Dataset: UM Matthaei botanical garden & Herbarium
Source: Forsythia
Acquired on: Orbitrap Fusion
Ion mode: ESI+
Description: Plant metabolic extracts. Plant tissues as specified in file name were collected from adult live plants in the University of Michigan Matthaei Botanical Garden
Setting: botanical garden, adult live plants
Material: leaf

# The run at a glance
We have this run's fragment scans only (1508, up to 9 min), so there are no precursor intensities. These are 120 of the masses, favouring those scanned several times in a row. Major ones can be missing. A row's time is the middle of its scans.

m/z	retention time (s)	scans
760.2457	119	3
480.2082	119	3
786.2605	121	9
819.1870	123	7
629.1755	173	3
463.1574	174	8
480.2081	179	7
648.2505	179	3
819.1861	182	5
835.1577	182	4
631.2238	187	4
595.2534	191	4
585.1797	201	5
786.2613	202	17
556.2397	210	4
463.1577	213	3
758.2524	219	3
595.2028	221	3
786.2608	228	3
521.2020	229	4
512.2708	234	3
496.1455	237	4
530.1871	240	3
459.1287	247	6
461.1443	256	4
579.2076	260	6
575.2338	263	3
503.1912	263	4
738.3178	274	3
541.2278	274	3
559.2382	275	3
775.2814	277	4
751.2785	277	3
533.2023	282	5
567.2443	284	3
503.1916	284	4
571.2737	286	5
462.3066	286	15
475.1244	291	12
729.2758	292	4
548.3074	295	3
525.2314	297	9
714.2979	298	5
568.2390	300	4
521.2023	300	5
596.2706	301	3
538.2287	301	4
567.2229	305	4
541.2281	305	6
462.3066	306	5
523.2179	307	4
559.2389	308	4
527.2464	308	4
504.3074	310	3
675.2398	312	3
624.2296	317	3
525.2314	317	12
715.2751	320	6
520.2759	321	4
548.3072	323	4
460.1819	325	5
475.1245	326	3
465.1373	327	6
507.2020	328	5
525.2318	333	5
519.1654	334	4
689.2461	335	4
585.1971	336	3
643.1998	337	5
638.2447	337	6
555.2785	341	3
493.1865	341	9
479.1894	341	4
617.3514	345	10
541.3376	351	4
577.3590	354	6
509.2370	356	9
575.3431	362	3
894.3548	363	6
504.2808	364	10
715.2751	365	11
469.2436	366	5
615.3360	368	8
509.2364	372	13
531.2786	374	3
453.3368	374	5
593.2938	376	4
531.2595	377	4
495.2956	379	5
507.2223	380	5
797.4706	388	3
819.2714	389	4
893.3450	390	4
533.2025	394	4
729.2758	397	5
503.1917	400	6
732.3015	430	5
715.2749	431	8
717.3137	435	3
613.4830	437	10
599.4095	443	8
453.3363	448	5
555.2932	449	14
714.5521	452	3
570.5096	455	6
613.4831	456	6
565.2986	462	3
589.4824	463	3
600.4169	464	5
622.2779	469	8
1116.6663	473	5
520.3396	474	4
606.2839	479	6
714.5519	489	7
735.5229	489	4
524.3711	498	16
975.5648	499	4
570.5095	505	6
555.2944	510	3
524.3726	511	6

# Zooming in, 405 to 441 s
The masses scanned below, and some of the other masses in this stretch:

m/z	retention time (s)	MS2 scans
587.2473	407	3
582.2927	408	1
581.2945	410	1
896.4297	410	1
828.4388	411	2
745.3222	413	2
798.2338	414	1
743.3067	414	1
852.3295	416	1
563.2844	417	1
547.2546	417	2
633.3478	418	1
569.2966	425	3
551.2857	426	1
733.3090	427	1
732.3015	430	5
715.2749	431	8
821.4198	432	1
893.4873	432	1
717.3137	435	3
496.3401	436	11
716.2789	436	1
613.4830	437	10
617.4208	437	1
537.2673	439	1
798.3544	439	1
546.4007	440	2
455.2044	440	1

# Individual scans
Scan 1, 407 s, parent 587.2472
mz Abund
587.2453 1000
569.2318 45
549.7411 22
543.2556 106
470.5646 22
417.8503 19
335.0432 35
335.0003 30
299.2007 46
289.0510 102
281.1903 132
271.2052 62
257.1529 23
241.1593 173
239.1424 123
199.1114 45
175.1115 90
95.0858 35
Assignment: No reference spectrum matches. No formula scored well. Fragments with one fitting formula: 95.0858 C7H11+.

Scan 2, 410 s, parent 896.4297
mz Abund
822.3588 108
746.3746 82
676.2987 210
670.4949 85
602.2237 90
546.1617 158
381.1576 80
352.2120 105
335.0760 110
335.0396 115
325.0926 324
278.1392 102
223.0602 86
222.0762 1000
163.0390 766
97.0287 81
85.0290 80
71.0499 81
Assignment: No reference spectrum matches. No formula scored well. Fragments with one fitting formula: 97.0287 C5H5O2+, 85.0290 C4H5O2+, 71.0499 C4H7O+.

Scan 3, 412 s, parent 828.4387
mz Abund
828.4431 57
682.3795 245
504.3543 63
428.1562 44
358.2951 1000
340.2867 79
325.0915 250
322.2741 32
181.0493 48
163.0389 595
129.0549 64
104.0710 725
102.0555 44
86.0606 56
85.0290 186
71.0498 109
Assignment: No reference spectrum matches. No formula scored well. Fragments with one fitting formula: 129.0549 C6H9O3+, 104.0710 C4H10NO2+, 86.0606 C4H8NO+, 85.0290 C4H5O2+, 71.0498 C4H7O+.

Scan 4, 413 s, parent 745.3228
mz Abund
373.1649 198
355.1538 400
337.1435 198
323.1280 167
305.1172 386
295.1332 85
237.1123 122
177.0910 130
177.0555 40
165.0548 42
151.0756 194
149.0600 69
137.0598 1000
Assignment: The ion is C42H49O12+. Estimated probability 1.00. Class: Furanoid lignans.
Annotated peaks: m/z 373.1649 C21H25O6+ | m/z 355.1538 C21H23O5+ | m/z 337.1435 C21H21O4+ | m/z 323.1280 C20H19O4+ | m/z 305.1172 C20H17O3+ | m/z 295.1332 C19H19O3+ | m/z 237.1123 C13H17O4+ | m/z 177.0910 C11H13O2+ | m/z 165.0548 C9H9O3+ | m/z 151.0756 C9H11O2+ | m/z 149.0600 C9H9O2+ | m/z 137.0598 C8H9O2+

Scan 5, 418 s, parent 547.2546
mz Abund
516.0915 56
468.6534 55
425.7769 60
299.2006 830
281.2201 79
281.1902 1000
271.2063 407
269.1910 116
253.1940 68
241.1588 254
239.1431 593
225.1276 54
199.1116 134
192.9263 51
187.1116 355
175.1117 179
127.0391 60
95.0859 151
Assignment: Best ion formula, uncertain: C29H39O10+. Estimated probability 0.81.
Annotated peaks: m/z 299.2006 C20H27O2+ | m/z 281.1902 C20H25O+ | m/z 271.2063 C19H27O+ | m/z 269.1910 C19H25O+ | m/z 241.1588 C17H21O+ | m/z 239.1431 C17H19O+ | m/z 225.1276 C16H17O+ | m/z 199.1116 C14H15O+ | m/z 187.1116 C13H15O+ | m/z 175.1117 C12H15O+ | m/z 127.0391 C6H7O3+ | m/z 95.0859 C7H11+

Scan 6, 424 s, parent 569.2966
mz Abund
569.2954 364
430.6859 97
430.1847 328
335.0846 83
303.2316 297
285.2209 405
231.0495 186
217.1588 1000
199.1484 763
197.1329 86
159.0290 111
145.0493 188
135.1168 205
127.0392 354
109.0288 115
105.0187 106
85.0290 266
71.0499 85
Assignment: C29H45O11+; most likely C29H44O11 as [M+H]+. No structure assigned. Estimated probability 0.88.
Annotated peaks: m/z 569.2954 C29H45O11+ precursor | m/z 430.1847 C20H30O10+• | m/z 303.2316 C20H31O2+ | m/z 217.1588 C15H21O+ | m/z 199.1484 C15H19+ | m/z 197.1329 C15H17+ | m/z 159.0290 C6H7O5+ | m/z 145.0493 C6H9O4+ | m/z 135.1168 C10H15+ | m/z 127.0392 C6H7O3+ | m/z 109.0288 C6H5O2+ | m/z 105.0187 C3H5O4+ | m/z 85.0290 C4H5O2+ | m/z 71.0499 C4H7O+

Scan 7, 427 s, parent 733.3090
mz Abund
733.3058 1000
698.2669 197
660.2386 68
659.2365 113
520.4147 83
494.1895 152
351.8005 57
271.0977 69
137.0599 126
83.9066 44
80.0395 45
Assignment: Best ion formula, uncertain: C40H46NO12+. What was isolated is the M+1 isotope of that ion.

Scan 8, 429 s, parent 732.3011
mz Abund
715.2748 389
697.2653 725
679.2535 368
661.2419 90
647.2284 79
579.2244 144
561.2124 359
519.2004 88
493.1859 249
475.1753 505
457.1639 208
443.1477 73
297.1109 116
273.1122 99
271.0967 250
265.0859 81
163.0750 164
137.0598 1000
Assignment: C40H46NO12+; most likely C40H42O12 as [M+NH4]+. No structure assigned. Estimated probability 0.98. Class: Furanoid lignans.
Annotated peaks: m/z 715.2748 C40H43O12+ (NH3 lost) | m/z 697.2653 C40H41O11+ (H2O + NH3 lost) | m/z 679.2535 C40H39O10+ (2 H2O + NH3 lost) | m/z 647.2284 C39H35O9+ | m/z 579.2244 C32H35O10+ (C8H11NO2 lost) | m/z 561.2124 C32H33O9+ (C8H13NO3 lost) | m/z 493.1859 C28H29O8+ | m/z 475.1753 C28H27O7+ | m/z 273.1122 C16H17O4+ | m/z 271.0967 C16H15O4+ | m/z 265.0859 C17H13O3+ | m/z 163.0750 C10H11O2+ | m/z 137.0598 C8H9O2+

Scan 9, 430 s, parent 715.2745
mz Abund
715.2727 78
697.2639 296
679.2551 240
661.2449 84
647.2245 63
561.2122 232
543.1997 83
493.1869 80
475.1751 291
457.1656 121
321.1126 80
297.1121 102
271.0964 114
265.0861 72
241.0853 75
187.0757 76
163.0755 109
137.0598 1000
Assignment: Appears at about the same time as scan 8, and the two masses fit one molecule, C40H42O12, as [M+NH4]+ there and [M+H]+ here. The ion is then C40H43O12+.
Annotated peaks: m/z 715.2727 C40H43O12+ precursor | m/z 697.2639 C40H41O11+ (H2O lost) | m/z 679.2551 C40H39O10+ (2 H2O lost) | m/z 661.2449 C40H37O9+ (3 H2O lost) | m/z 561.2122 C32H33O9+ (C8H10O3 lost) | m/z 493.1869 C28H29O8+ | m/z 475.1751 C28H27O7+ | m/z 457.1656 C28H25O6+ | m/z 321.1126 C20H17O4+ | m/z 297.1121 C18H17O4+ | m/z 271.0964 C16H15O4+ | m/z 265.0861 C17H13O3+ | m/z 187.0757 C12H11O2+ | m/z 163.0755 C10H11O2+ | m/z 137.0598 C8H9O2+

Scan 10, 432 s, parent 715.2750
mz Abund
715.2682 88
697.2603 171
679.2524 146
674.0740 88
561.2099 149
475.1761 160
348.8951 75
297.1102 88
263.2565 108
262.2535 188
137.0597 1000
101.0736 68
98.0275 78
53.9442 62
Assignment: Elutes with scan 8, and the two masses fit one molecule, C40H42O12, as [M+NH4]+ there and [M+H]+ here. The ion is then C40H43O12+.
Chance of each structure for C40H42O12 [M+H]+: Lappaol F, COc1cc(C2Oc3c(OC)cc(CC4COC(=O)C4Cc4cc(OC)c5c(c4)C(CO)C(c4ccc(O)c(OC)c4)O5)cc3C2CO)ccc1O 26% | not listed 74%
Annotated peaks: m/z 475.1761 C28H27O7+ | m/z 137.0597 C8H9O2+

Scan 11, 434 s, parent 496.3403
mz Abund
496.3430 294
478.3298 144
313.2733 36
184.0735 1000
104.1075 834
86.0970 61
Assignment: LPC 16:0, C24H50NO7P, [M+H]+; lysophosphatidylcholine by its class-specific fragments.
Annotated peaks: m/z 496.3430 C24H51NO7P+ precursor | m/z 478.3298 C24H49NO6P+ (H2O lost) | m/z 184.0735 C5H15NO4P+ | m/z 104.1075 C5H14NO+ | m/z 86.0970 C5H12N+

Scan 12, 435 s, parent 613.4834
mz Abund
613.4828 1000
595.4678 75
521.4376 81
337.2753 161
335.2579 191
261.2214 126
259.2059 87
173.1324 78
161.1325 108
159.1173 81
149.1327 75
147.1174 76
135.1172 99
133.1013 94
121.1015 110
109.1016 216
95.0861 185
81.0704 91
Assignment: C39H65O5+; most likely C39H64O5 as [M+H]+. No structure assigned. Estimated probability 0.94. Class: Glycerolipids.
Annotated peaks: m/z 613.4828 C39H65O5+ precursor | m/z 521.4376 C36H57O2+ (C3H8O3 lost) | m/z 337.2753 C21H37O3+ | m/z 335.2579 C21H35O3+ | m/z 261.2214 C18H29O+ | m/z 259.2059 C18H27O+ | m/z 173.1324 C13H17+ | m/z 161.1325 C12H17+ | m/z 159.1173 C12H15+ | m/z 149.1327 C11H17+ | m/z 147.1174 C11H15+ | m/z 135.1172 C10H15+ | m/z 133.1013 C10H13+ | m/z 121.1015 C9H13+ | m/z 109.1016 C8H13+ | m/z 95.0861 C7H11+ | m/z 81.0704 C6H9+

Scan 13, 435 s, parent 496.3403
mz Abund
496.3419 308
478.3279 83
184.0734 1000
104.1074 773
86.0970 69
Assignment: lysophosphatidylcholine; LPC 16:0; C24H50NO7P; [M+H]+.
Annotated peaks: m/z 496.3419 C24H51NO7P+ precursor | m/z 184.0734 C5H15NO4P+ | m/z 104.1074 C5H14NO+ | m/z 86.0970 C5H12N+

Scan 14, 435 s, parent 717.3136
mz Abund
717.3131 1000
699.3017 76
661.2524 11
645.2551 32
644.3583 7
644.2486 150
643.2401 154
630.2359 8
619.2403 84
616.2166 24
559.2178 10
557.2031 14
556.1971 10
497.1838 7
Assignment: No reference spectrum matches. Tentative formulas, best first: C37H49O14+, score 0.76. If right, neutral C37H48O14, [M+H]+. If C37H49O14+: peaks explained: 699.3017 C37H47O13+, 661.2524 C33H41O14+, 645.2551 C33H41O13+, 643.2401 C33H39O13+, 619.2403 C31H39O13+, 559.2178 C29H35O11+, 557.2031 C29H33O11+, 497.1838 C27H29O9+.

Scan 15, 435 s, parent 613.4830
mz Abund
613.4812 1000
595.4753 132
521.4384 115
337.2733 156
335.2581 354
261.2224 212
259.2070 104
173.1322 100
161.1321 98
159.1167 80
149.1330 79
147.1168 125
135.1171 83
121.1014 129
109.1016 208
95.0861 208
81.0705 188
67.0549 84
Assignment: C39H65O5+; most likely C39H64O5 as [M+H]+. No structure assigned. Estimated probability 0.94. Class: Glycerolipids.
Annotated peaks: m/z 613.4812 C39H65O5+ precursor | m/z 595.4753 C39H63O4+ (H2O lost) | m/z 521.4384 C36H57O2+ (C3H8O3 lost) | m/z 335.2581 C21H35O3+ | m/z 261.2224 C18H29O+ | m/z 259.2070 C18H27O+ | m/z 173.1322 C13H17+ | m/z 161.1321 C12H17+ | m/z 159.1167 C12H15+ | m/z 149.1330 C11H17+ | m/z 147.1168 C11H15+ | m/z 135.1171 C10H15+ | m/z 121.1014 C9H13+ | m/z 109.1016 C8H13+ | m/z 95.0861 C7H11+ | m/z 81.0705 C6H9+ | m/z 67.0549 C5H7+

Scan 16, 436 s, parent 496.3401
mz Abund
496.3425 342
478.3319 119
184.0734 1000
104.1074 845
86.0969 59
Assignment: lysophosphatidylcholine; LPC 16:0; C24H50NO7P; [M+H]+.
Annotated peaks: m/z 496.3425 C24H51NO7P+ precursor | m/z 478.3319 C24H49NO6P+ (H2O lost) | m/z 184.0734 C5H15NO4P+ | m/z 104.1074 C5H14NO+ | m/z 86.0969 C5H12N+

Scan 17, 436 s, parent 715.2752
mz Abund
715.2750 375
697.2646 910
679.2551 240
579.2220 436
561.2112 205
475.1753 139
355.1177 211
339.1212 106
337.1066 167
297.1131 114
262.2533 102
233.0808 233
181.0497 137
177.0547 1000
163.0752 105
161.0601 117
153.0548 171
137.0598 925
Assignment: Elutes with scan 8, and together they fit one molecule, C40H42O12, as [M+NH4]+ there and [M+H]+ here. So this ion is probably C40H43O12+.
Annotated peaks: m/z 715.2750 C40H43O12+ precursor | m/z 697.2646 C40H41O11+ (H2O lost) | m/z 679.2551 C40H39O10+ (2 H2O lost) | m/z 579.2220 C32H35O10+ (C8H8O2 lost) | m/z 475.1753 C28H27O7+ | m/z 355.1177 C20H19O6+ | m/z 297.1131 C18H17O4+ | m/z 233.0808 C13H13O4+ | m/z 181.0497 C9H9O4+ | m/z 177.0547 C10H9O3+ | m/z 163.0752 C10H11O2+ | m/z 161.0601 C10H9O2+ | m/z 153.0548 C8H9O3+ | m/z 137.0598 C8H9O2+

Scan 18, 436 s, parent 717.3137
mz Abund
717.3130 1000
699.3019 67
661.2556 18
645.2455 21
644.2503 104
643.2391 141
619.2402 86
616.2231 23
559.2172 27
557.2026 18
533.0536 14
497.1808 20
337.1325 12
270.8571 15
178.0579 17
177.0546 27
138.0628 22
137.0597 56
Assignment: Ion C37H40F3N8O4+; neutral C37H39F3N8O4, RDBE 21; structure open.
Annotated peaks: m/z 717.3130 C37H40F3N8O4+ precursor | m/z 699.3019 C37H38F3N8O3+ (H2O lost) | m/z 644.2503 C35H33F3N5O4+ (C2H7N3 lost) | m/z 643.2391 C33H30F3N8O3+ (C4H10O lost) | m/z 616.2231 C36H27F3N6O+• | m/z 177.0546 C10H9O3+ | m/z 137.0597 C8H9O2+

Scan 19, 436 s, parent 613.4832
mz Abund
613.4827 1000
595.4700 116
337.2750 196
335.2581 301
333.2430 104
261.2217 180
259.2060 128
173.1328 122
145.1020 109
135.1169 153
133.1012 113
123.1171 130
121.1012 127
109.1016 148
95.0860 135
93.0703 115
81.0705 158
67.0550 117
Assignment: C39H65O5+; most likely C39H64O5 as [M+H]+. No structure assigned. Estimated probability 0.96. Class: Glycerolipids.
Annotated peaks: m/z 613.4827 C39H65O5+ precursor | m/z 337.2750 C21H37O3+ | m/z 335.2581 C21H35O3+ | m/z 333.2430 C21H33O3+ | m/z 261.2217 C18H29O+ | m/z 259.2060 C18H27O+ | m/z 173.1328 C13H17+ | m/z 145.1020 C11H13+ | m/z 135.1169 C10H15+ | m/z 133.1012 C10H13+ | m/z 123.1171 C9H15+ | m/z 121.1012 C9H13+ | m/z 109.1016 C8H13+ | m/z 95.0860 C7H11+ | m/z 93.0703 C7H9+ | m/z 81.0705 C6H9+ | m/z 67.0550 C5H7+

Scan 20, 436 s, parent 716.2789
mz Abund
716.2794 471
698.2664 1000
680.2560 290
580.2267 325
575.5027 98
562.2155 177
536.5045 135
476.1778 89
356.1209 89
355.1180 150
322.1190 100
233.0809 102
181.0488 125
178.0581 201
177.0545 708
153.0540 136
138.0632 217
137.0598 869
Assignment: C40H43O12+; most likely C40H42O12 as [M+H]+. No structure assigned. Estimated probability 0.83. Class: Furanoid lignans. What was isolated is the M+1 isotope of that ion.

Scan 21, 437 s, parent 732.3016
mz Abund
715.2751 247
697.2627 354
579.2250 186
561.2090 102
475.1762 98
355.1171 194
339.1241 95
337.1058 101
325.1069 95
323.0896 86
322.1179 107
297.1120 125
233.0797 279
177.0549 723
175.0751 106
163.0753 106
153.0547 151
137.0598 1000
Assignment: C40H46NO12+; most likely C40H42O12 as [M+NH4]+. No structure assigned. Estimated probability 0.99. Class: Furanoid lignans.
Annotated peaks: m/z 715.2751 C40H43O12+ (NH3 lost) | m/z 579.2250 C32H35O10+ (C8H11NO2 lost) | m/z 475.1762 C28H27O7+ | m/z 339.1241 C20H19O5+ | m/z 325.1069 C19H17O5+ | m/z 297.1120 C18H17O4+ | m/z 177.0549 C10H9O3+ | m/z 175.0751 C11H11O2+ | m/z 163.0753 C10H11O2+ | m/z 153.0547 C8H9O3+ | m/z 137.0598 C8H9O2+

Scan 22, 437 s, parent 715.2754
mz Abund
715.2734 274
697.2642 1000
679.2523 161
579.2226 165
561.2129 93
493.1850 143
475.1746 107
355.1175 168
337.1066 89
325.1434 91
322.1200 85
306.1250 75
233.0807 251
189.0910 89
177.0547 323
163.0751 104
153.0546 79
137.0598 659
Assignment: Comes out with scan 8, and together they fit one molecule, C40H42O12, as [M+NH4]+ there and [M+H]+ here. So this ion is probably C40H43O12+.
Annotated peaks: m/z 715.2734 C40H43O12+ precursor | m/z 697.2642 C40H41O11+ (H2O lost) | m/z 579.2226 C32H35O10+ (C8H8O2 lost) | m/z 561.2129 C32H33O9+ (C8H10O3 lost) | m/z 355.1175 C20H19O6+ | m/z 325.1434 C20H21O4+ | m/z 233.0807 C13H13O4+ | m/z 189.0910 C12H13O2+ | m/z 177.0547 C10H9O3+ | m/z 163.0751 C10H11O2+ | m/z 153.0546 C8H9O3+ | m/z 137.0598 C8H9O2+

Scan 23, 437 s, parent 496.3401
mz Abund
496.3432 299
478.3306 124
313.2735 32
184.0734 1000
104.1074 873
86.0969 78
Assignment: lysophosphatidylcholine; LPC 16:0; C24H50NO7P; [M+H]+. The spectrum gives chain length, not branching or attachment site.
Annotated peaks: m/z 496.3432 C24H51NO7P+ precursor | m/z 478.3306 C24H49NO6P+ (H2O lost) | m/z 184.0734 C5H15NO4P+ | m/z 104.1074 C5H14NO+ | m/z 86.0969 C5H12N+

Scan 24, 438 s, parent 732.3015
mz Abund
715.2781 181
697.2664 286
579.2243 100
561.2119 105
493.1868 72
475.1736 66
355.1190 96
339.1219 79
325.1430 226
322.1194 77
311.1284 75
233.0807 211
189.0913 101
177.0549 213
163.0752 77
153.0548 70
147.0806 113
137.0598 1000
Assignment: C40H46NO12+; most likely C40H42O12 as [M+NH4]+. No structure assigned. Estimated probability 0.99. Class: Furanoid lignans.
Annotated peaks: m/z 715.2781 C40H43O12+ (NH3 lost) | m/z 697.2664 C40H41O11+ (H2O + NH3 lost) | m/z 579.2243 C32H35O10+ (C8H11NO2 lost) | m/z 561.2119 C32H33O9+ (C8H13NO3 lost) | m/z 493.1868 C28H29O8+ | m/z 355.1190 C20H19O6+ | m/z 311.1284 C19H19O4+ | m/z 233.0807 C13H13O4+ | m/z 189.0913 C12H13O2+ | m/z 177.0549 C10H9O3+ | m/z 163.0752 C10H11O2+ | m/z 153.0548 C8H9O3+ | m/z 147.0806 C10H11O+ | m/z 137.0598 C8H9O2+

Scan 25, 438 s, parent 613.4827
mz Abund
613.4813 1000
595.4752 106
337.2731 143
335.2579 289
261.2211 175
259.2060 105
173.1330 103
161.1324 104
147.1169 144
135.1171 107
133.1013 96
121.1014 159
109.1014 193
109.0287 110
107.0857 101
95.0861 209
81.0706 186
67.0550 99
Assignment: C39H65O5+; most likely C39H64O5 as [M+H]+. No structure assigned. Estimated probability 0.95. Class: Glycerolipids.
Annotated peaks: m/z 613.4813 C39H65O5+ precursor | m/z 595.4752 C39H63O4+ (H2O lost) | m/z 335.2579 C21H35O3+ | m/z 261.2211 C18H29O+ | m/z 259.2060 C18H27O+ | m/z 173.1330 C13H17+ | m/z 161.1324 C12H17+ | m/z 147.1169 C11H15+ | m/z 135.1171 C10H15+ | m/z 133.1013 C10H13+ | m/z 121.1014 C9H13+ | m/z 109.1014 C8H13+ | m/z 109.0287 C6H5O2+ | m/z 107.0857 C8H11+ | m/z 95.0861 C7H11+ | m/z 81.0706 C6H9+ | m/z 67.0550 C5H7+

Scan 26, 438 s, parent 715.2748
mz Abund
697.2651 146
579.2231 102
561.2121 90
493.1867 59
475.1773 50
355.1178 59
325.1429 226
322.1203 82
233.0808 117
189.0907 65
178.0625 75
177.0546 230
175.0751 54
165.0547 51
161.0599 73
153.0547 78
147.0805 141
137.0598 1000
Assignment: Appears at about the same time as scan 8, and together they fit one molecule, C40H42O12, as [M+NH4]+ there and [M+H]+ here. That would make the ion C40H43O12+.
Annotated peaks: m/z 697.2651 C40H41O11+ (H2O lost) | m/z 579.2231 C32H35O10+ (C8H8O2 lost) | m/z 561.2121 C32H33O9+ (C8H10O3 lost) | m/z 493.1867 C28H29O8+ | m/z 475.1773 C28H27O7+ | m/z 355.1178 C20H19O6+ | m/z 233.0808 C13H13O4+ | m/z 189.0907 C12H13O2+ | m/z 177.0546 C10H9O3+ | m/z 175.0751 C11H11O2+ | m/z 165.0547 C9H9O3+ | m/z 161.0599 C10H9O2+ | m/z 153.0547 C8H9O3+ | m/z 147.0805 C10H11O+ | m/z 137.0598 C8H9O2+

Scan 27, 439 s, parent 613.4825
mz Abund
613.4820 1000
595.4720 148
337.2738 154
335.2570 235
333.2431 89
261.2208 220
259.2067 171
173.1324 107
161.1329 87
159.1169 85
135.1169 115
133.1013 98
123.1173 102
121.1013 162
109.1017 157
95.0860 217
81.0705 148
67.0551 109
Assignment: The ion is C39H65O5+. Estimated probability 1.00. Class: Glycerolipids.
Annotated peaks: m/z 613.4820 C39H65O5+ precursor | m/z 595.4720 C39H63O4+ (H2O lost) | m/z 337.2738 C21H37O3+ | m/z 333.2431 C21H33O3+ | m/z 259.2067 C18H27O+ | m/z 173.1324 C13H17+ | m/z 161.1329 C12H17+ | m/z 159.1169 C12H15+ | m/z 135.1169 C10H15+ | m/z 133.1013 C10H13+ | m/z 123.1173 C9H15+ | m/z 121.1013 C9H13+ | m/z 109.1017 C8H13+ | m/z 95.0860 C7H11+ | m/z 81.0705 C6H9+ | m/z 67.0551 C5H7+

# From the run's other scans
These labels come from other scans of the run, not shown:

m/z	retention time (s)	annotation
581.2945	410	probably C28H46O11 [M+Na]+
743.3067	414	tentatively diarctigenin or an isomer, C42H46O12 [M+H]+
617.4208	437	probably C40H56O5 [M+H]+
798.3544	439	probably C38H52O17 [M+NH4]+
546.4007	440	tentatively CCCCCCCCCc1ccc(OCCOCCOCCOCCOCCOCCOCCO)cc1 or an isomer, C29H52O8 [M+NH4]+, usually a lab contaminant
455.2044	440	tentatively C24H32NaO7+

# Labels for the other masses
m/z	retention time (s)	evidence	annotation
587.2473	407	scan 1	no label
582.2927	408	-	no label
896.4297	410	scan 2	no label
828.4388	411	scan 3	no label
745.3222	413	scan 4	C42H49O12+
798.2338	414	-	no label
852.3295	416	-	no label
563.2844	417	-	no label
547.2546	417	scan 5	tentatively C29H39O10+
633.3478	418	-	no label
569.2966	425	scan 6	probably C29H44O11 [M+H]+
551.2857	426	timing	probably [M+H-H2O]+ of the molecule that gives 569.2966 (C29H44O11)
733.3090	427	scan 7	perhaps an isotope peak of C40H46NO12+
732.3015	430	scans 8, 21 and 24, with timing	probably [M+NH4]+ of the molecule that gives 715.2749 (C40H42O12)
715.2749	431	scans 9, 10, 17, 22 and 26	probably C40H42O12 [M+H]+
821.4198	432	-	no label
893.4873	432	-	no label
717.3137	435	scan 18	C37H40F3N8O4+
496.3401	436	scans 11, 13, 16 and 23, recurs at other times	LPC 16:0, C24H50NO7P [M+H]+ (perhaps background, or a peak's tail)
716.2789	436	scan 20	perhaps an isotope peak of C40H43O12+
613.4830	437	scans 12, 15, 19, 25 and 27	probably C39H64O5 [M+H]+
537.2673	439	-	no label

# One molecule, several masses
- At 425 s, 2 masses probably come from one molecule, C29H44O11: 569.2966 [M+H]+ and 551.2857 [M+H-H2O]+.
- At 431 s, 2 masses probably come from one molecule, C40H42O12: 715.2749 [M+H]+ and 732.3015 [M+NH4]+.